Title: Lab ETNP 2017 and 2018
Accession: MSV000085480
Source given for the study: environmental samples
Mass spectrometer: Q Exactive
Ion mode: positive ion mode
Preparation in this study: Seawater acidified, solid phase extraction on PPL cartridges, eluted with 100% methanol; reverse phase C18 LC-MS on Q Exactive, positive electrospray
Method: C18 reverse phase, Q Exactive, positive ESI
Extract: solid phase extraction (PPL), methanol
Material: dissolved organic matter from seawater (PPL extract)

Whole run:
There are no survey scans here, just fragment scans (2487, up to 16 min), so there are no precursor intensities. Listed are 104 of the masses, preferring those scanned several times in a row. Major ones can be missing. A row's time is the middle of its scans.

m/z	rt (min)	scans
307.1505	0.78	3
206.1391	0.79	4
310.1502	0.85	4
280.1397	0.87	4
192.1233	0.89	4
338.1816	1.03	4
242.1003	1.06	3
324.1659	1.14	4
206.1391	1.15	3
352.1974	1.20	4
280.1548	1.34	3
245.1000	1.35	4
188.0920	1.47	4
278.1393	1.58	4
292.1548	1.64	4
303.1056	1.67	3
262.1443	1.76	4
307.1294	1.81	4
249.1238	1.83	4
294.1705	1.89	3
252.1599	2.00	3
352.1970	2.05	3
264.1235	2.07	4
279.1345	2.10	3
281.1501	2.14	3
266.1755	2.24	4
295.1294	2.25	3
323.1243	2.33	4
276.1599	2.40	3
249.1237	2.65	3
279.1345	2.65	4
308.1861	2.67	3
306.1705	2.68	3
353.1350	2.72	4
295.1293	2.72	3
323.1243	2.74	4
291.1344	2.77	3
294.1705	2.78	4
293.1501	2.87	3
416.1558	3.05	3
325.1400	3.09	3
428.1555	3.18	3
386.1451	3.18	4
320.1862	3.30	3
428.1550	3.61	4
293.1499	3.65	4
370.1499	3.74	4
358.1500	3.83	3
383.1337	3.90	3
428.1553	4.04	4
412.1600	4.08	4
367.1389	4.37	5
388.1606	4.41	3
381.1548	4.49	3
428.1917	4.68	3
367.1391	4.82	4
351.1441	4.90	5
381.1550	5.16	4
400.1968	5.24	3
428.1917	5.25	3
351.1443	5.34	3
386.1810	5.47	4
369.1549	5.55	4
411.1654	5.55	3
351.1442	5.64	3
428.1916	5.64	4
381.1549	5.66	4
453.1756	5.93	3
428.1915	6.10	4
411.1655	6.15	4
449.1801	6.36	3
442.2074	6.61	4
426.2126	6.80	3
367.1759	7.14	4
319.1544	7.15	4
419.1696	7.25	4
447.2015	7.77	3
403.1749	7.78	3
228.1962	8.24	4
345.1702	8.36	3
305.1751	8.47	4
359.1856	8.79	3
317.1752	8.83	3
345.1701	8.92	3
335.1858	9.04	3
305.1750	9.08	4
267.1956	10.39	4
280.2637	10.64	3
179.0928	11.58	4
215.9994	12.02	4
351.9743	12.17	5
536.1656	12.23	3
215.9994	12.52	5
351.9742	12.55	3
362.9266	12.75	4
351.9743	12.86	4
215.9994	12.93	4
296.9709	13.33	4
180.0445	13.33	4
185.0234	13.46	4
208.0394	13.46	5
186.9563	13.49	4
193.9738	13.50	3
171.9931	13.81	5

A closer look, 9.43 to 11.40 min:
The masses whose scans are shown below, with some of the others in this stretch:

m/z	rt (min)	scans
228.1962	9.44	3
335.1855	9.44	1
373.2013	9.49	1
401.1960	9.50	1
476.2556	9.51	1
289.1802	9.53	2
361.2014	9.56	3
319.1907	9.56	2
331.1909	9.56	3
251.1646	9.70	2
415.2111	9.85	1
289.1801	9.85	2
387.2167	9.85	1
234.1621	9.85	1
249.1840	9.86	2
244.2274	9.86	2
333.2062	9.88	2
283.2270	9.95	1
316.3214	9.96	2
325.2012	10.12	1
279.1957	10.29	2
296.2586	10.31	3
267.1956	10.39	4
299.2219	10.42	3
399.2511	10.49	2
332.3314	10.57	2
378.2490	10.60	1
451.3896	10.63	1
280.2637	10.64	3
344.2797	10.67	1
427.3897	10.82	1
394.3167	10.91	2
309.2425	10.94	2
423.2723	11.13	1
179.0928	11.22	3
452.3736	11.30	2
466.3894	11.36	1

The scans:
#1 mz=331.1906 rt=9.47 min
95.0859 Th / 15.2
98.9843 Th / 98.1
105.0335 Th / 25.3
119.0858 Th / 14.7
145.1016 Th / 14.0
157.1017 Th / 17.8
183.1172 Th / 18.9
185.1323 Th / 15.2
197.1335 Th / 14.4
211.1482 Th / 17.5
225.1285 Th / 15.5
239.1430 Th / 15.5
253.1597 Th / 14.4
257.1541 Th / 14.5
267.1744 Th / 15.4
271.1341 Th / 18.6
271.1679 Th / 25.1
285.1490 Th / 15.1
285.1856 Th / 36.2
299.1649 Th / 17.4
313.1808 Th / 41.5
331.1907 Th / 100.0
Ion formula C20H27O4+; adduct and structure open.
Peak assignments:
- m/z 95.0859 C7H11+
- m/z 105.0335 C7H5O+
- m/z 119.0858 C9H11+
- m/z 145.1016 C11H13+ (C9H14O4 lost)
- m/z 157.1017 C12H13+ (C8H14O4 lost)
- m/z 183.1172 C14H15+ (C6H12O4 lost)
- m/z 185.1323 C14H17+ (C6H10O4 lost)
- m/z 197.1335 C15H17+ (C5H10O4 lost)
- m/z 211.1482 C16H19+ (C4H8O4 lost)
- m/z 225.1285 C16H17O+ (C4H10O3 lost)
- m/z 239.1430 C17H19O+ (C3H8O3 lost)
- m/z 253.1597 C18H21O+ (C2H6O3 lost)
- m/z 257.1541 C17H21O2+ (C3H6O2 lost)
- m/z 267.1744 C19H23O+ (CH2O2 + H2O lost)
- m/z 271.1341 C17H19O3+ (C3H8O lost)
- m/z 285.1490 C18H21O3+ (C2H6O lost)
- m/z 285.1856 C19H25O2+ (CH2O2 lost)
- m/z 299.1649 C19H23O3+ (CH4O lost)
- m/z 313.1808 C20H25O3+ (H2O lost)
- m/z 331.1907 C20H27O4+ precursor

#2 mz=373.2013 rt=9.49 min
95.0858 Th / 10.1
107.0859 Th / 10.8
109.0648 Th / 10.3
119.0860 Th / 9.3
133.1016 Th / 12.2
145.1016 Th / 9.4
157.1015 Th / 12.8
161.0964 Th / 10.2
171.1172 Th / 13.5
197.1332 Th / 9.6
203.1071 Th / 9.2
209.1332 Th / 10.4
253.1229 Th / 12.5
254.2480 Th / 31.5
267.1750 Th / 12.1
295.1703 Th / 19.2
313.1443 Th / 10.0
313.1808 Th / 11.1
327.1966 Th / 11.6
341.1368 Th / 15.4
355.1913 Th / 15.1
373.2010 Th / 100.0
Ion formula C22H29O5+; adduct and structure open.
Peak assignments:
- m/z 95.0858 C7H11+
- m/z 107.0859 C8H11+
- m/z 109.0648 C7H9O+
- m/z 119.0860 C9H11+
- m/z 133.1016 C10H13+
- m/z 145.1016 C11H13+
- m/z 157.1015 C12H13+
- m/z 161.0964 C11H13O+
- m/z 171.1172 C13H15+
- m/z 197.1332 C15H17+ (C7H12O5 lost)
- m/z 203.1071 C13H15O2+ (C9H14O3 lost)
- m/z 209.1332 C16H17+ (C6H12O5 lost)
- m/z 253.1229 C17H17O2+ (C5H12O3 lost)
- m/z 267.1750 C19H23O+ (C3H6O4 lost)
- m/z 295.1703 C20H23O2+ (C2H6O3 lost)
- m/z 313.1443 C19H21O4+ (C3H8O lost)
- m/z 313.1808 C20H25O3+ (C2H4O2 lost)
- m/z 327.1966 C21H27O3+ (CH2O2 lost)
- m/z 355.1913 C22H27O4+ (H2O lost)
- m/z 373.2010 C22H29O5+ precursor

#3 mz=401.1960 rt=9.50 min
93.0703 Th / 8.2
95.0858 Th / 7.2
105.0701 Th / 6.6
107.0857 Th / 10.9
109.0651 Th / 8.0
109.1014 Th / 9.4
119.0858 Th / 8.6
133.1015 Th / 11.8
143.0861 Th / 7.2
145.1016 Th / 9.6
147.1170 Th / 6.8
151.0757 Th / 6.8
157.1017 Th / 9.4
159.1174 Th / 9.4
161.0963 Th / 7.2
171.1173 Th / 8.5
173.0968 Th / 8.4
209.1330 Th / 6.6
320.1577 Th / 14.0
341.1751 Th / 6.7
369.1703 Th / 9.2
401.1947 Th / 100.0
Tentative composition C23H29O6+.
Peak assignments:
- m/z 93.0703 C7H9+
- m/z 95.0858 C7H11+
- m/z 105.0701 C8H9+
- m/z 107.0857 C8H11+
- m/z 109.0651 C7H9O+
- m/z 109.1014 C8H13+
- m/z 119.0858 C9H11+
- m/z 133.1015 C10H13+
- m/z 143.0861 C11H11+
- m/z 145.1016 C11H13+
- m/z 147.1170 C11H15+
- m/z 151.0757 C9H11O2+
- m/z 157.1017 C12H13+
- m/z 159.1174 C12H15+
- m/z 161.0963 C11H13O+
- m/z 171.1173 C13H15+
- m/z 173.0968 C12H13O+
- m/z 209.1330 C16H17+ (C7H12O6 lost)
- m/z 341.1751 C21H25O4+ (C2H4O2 lost)
- m/z 369.1703 C22H25O5+ (CH4O lost)
- m/z 401.1947 C23H29O6+ precursor

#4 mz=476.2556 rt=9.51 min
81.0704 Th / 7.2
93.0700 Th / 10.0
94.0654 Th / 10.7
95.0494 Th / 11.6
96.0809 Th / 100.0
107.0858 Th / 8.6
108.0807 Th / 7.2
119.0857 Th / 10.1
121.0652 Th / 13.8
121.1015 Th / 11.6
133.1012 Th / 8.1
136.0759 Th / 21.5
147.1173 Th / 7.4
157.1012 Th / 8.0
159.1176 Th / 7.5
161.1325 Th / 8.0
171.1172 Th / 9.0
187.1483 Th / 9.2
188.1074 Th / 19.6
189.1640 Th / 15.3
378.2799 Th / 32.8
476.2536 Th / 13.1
Ranked ion formulas (unconfirmed): C26H39NO5P+ 0.10. Precursor loses H3PO4 to 378.2799. Fragments with one fitting formula: 171.1172 C13H15+, 161.1325 C12H17+, 157.1012 C12H13+, 147.1173 C11H15+, 136.0759 C8H10NO+, 133.1012 C10H13+, 121.1015 C9H13+, 121.0652 C8H9O+, 119.0857 C9H11+, 108.0807 C7H10N+, 107.0858 C8H11+, 96.0809 C6H10N+, 95.0494 C6H7O+, 94.0654 C6H8N+, 93.0700 C7H9+, 81.0704 C6H9+. Commonly read as 136.0759 (tyrosine immonium), though other structures fit.

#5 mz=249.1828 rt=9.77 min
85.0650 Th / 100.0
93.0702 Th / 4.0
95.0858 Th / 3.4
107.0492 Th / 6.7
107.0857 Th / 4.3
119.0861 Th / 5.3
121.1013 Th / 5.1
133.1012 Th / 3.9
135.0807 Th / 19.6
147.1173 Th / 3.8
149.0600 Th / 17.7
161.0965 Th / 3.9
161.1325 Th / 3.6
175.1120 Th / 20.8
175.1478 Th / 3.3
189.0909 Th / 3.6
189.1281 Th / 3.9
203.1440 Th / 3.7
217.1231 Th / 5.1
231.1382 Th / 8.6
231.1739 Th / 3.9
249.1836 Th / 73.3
Likely formula C14H26O2 ([M+Na]+, ion C14H26NaO2+). Another ion of the same compound would help confirm this.
Peak assignments:
- m/z 85.0650 C5H9O+ (C9H17NaO lost)
- m/z 93.0702 C7H9+
- m/z 107.0857 C8H11+
- m/z 119.0861 C9H11+
- m/z 121.1013 C9H13+
- m/z 249.1836 C14H26NaO2+ precursor

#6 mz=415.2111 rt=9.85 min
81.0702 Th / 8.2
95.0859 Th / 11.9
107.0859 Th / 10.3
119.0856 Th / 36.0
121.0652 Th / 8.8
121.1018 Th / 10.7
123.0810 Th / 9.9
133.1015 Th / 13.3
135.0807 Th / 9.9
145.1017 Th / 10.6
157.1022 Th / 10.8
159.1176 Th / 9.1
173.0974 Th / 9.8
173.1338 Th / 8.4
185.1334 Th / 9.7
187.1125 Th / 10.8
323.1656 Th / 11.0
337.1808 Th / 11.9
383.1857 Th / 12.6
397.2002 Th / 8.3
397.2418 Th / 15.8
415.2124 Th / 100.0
Ion formula C24H31O6+; adduct and structure open. This scan alone may not settle the call.
Peak assignments:
- m/z 81.0702 C6H9+
- m/z 95.0859 C7H11+
- m/z 107.0859 C8H11+
- m/z 119.0856 C9H11+
- m/z 121.0652 C8H9O+
- m/z 121.1018 C9H13+
- m/z 123.0810 C8H11O+
- m/z 133.1015 C10H13+
- m/z 135.0807 C9H11O+
- m/z 145.1017 C11H13+
- m/z 157.1022 C12H13+
- m/z 159.1176 C12H15+
- m/z 185.1334 C14H17+
- m/z 187.1125 C13H15O+
- m/z 323.1656 C21H23O3+ (C3H8O3 lost)
- m/z 337.1808 C22H25O3+ (C2H6O3 lost)
- m/z 383.1857 C23H27O5+ (CH4O lost)
- m/z 415.2124 C24H31O6+ precursor

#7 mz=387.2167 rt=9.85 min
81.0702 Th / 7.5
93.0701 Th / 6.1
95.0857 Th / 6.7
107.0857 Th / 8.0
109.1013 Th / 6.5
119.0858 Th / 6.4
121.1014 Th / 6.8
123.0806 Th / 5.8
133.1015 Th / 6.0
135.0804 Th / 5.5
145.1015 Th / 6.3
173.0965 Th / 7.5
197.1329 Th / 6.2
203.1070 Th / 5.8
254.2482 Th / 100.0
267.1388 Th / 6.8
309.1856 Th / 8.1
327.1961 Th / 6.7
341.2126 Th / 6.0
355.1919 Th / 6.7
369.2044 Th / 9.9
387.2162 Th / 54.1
Ion formula C23H31O5+; adduct and structure open. This scan alone may not settle the call. Much of the strong signal is not assigned to this ion.

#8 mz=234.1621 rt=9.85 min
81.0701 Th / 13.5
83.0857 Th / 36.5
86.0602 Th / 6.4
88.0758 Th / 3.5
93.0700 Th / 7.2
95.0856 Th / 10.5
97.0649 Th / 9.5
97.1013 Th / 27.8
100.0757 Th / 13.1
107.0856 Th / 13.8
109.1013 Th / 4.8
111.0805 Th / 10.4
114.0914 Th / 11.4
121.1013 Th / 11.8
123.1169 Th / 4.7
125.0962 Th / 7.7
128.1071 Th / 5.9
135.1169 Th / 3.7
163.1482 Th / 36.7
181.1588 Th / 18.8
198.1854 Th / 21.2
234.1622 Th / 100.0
Tentative composition C12H25ClNO+.
Peak assignments:
- m/z 81.0701 C6H9+
- m/z 83.0857 C6H11+ (C6H14ClNO lost)
- m/z 86.0602 C4H8NO+ (C8H17Cl lost)
- m/z 88.0758 C4H10NO+ (C8H15Cl lost)
- m/z 93.0700 C7H9+
- m/z 95.0856 C7H11+
- m/z 97.0649 C6H9O+
- m/z 97.1013 C7H13+ (C5H12ClNO lost)
- m/z 100.0757 C5H10NO+ (C7H15Cl lost)
- m/z 107.0856 C8H11+
- m/z 109.1013 C8H13+
- m/z 111.0805 C7H11O+
- m/z 114.0914 C6H12NO+ (C6H13Cl lost)
- m/z 121.1013 C9H13+
- m/z 123.1169 C9H15+
- m/z 125.0962 C8H13O+
- m/z 128.1071 C7H14NO+ (C5H11Cl lost)
- m/z 198.1854 C12H24NO+ (HCl lost)
- m/z 234.1622 C12H25ClNO+ precursor

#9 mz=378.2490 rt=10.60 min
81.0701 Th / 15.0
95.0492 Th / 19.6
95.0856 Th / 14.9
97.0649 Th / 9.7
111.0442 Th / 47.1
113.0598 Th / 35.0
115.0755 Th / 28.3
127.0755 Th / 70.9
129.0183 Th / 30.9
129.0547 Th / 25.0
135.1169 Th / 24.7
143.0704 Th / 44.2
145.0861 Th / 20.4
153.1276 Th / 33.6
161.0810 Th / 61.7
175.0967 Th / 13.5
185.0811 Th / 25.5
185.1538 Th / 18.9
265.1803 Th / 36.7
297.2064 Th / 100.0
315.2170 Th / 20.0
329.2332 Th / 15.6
Likely formula C18H32O7 ([M+NH4]+, ion C18H36NO7+).
Peak assignments:
- m/z 81.0701 C6H9+
- m/z 95.0492 C6H7O+
- m/z 95.0856 C7H11+
- m/z 97.0649 C6H9O+
- m/z 111.0442 C6H7O2+
- m/z 113.0598 C6H9O2+
- m/z 115.0755 C6H11O2+
- m/z 127.0755 C7H11O2+
- m/z 129.0183 C5H5O4+
- m/z 129.0547 C6H9O3+
- m/z 135.1169 C10H15+
- m/z 143.0704 C7H11O3+
- m/z 145.0861 C7H13O3+
- m/z 153.1276 C10H17O+
- m/z 161.0810 C7H13O4+
- m/z 175.0967 C8H15O4+
- m/z 185.0811 C9H13O4+
- m/z 185.1538 C11H21O2+ (C7H15NO5 lost)
- m/z 265.1803 C16H25O3+
- m/z 297.2064 C17H29O4+
- m/z 315.2170 C17H31O5+ (CH5NO2 lost)

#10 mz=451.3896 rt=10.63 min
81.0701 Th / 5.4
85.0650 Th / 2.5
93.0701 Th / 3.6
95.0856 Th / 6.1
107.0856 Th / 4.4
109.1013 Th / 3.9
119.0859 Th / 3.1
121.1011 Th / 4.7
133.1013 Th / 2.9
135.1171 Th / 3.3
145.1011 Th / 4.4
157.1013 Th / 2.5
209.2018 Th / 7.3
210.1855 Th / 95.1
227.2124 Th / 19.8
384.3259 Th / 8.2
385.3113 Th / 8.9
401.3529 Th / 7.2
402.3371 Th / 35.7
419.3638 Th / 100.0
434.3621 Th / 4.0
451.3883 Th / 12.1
Ion formula C27H51N2O3+; adduct and structure open.
Peak assignments:
- m/z 81.0701 C6H9+
- m/z 95.0856 C7H11+
- m/z 107.0856 C8H11+
- m/z 121.1011 C9H13+
- m/z 145.1011 C11H13+
- m/z 209.2018 C13H25N2+
- m/z 210.1855 C13H24NO+
- m/z 227.2124 C13H27N2O+
- m/z 384.3259 C26H42NO+
- m/z 401.3529 C26H45N2O+
- m/z 402.3371 C26H44NO2+
- m/z 419.3638 C26H47N2O2+ (CH4O lost)
- m/z 451.3883 C27H51N2O3+ precursor

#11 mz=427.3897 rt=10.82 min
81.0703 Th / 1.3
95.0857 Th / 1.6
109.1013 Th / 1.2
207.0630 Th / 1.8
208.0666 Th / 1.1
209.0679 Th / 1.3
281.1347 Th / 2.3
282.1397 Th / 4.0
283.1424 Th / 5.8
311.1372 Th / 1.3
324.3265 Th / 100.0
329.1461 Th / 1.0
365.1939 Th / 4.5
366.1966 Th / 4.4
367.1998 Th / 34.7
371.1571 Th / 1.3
Ion formula C25H51N2O3+; adduct and structure open.
Ranked candidates for C25H50N2O3 [M+H]+:
- carboxymethyl-dimethyl-[3-(octadecanoylamino)propyl]azanium, CCCCCCCCCCCCCCCCCC(=O)NCCC[N+](C)(C)CC(=O)[O-]: 0.29
- none of these: 0.71
Peak assignments:
- m/z 324.3265 C21H42NO+ (C4H9NO2 lost)

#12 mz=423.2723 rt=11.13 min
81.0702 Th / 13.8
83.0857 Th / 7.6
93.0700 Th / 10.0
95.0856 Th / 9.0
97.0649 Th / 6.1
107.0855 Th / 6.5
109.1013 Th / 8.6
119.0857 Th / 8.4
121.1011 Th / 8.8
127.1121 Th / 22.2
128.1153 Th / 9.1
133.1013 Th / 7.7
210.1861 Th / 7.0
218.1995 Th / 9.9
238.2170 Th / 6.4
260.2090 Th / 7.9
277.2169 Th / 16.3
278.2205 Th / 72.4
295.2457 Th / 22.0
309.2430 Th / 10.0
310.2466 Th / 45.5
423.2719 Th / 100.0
Ion formula C22H40NaO6+; adduct and structure open. Another ion of the same compound would help confirm this.

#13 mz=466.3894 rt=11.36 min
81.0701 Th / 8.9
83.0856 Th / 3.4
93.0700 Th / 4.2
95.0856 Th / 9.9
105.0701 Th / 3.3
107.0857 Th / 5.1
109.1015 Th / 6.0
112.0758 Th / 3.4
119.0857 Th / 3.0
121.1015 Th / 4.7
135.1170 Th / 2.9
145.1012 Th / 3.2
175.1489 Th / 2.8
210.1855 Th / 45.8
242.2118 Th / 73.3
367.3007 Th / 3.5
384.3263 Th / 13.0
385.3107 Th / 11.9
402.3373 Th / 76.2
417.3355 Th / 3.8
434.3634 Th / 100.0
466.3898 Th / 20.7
Ion formula C28H52NO4+; adduct and structure open.
Peak assignments:
- m/z 81.0701 C6H9+
- m/z 93.0700 C7H9+
- m/z 95.0856 C7H11+
- m/z 107.0857 C8H11+
- m/z 109.1015 C8H13+
- m/z 121.1015 C9H13+
- m/z 210.1855 C13H24NO+
- m/z 242.2118 C14H28NO2+
- m/z 384.3263 C26H42NO+
- m/z 385.3107 C26H41O2+
- m/z 402.3373 C26H44NO2+
- m/z 434.3634 C27H48NO3+ (CH4O lost)
- m/z 466.3898 C28H52NO4+ precursor

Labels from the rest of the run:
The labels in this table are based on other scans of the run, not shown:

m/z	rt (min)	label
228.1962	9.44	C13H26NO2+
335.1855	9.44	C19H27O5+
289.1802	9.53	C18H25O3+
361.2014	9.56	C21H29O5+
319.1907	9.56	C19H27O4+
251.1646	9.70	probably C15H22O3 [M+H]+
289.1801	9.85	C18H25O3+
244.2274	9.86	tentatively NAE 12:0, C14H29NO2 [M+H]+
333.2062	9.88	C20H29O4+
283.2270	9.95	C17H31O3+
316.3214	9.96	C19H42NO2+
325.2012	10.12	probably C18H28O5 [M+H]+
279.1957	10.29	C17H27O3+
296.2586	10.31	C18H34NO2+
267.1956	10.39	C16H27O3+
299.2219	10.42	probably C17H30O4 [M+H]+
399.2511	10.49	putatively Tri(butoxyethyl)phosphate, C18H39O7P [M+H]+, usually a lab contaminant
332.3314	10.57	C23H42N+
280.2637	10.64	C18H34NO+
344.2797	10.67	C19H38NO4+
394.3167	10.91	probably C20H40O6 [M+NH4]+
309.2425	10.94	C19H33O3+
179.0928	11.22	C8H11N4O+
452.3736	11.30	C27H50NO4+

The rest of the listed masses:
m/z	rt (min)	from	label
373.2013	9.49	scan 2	C22H29O5+
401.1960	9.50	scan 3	tentatively C23H29O6+
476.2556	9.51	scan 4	not assigned
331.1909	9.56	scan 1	C20H27O4+
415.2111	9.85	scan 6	probably C24H31O6+
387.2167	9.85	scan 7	probably C23H31O5+ (the spectrum may be mixed)
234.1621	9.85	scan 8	tentatively C12H25ClNO+
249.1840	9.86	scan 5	probably C14H26O2 [M+Na]+
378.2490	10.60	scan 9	probably C18H32O7 [M+NH4]+
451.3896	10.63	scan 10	C27H51N2O3+
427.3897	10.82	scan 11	C25H51N2O3+
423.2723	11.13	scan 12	probably C22H40NaO6+
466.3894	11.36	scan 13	C28H52NO4+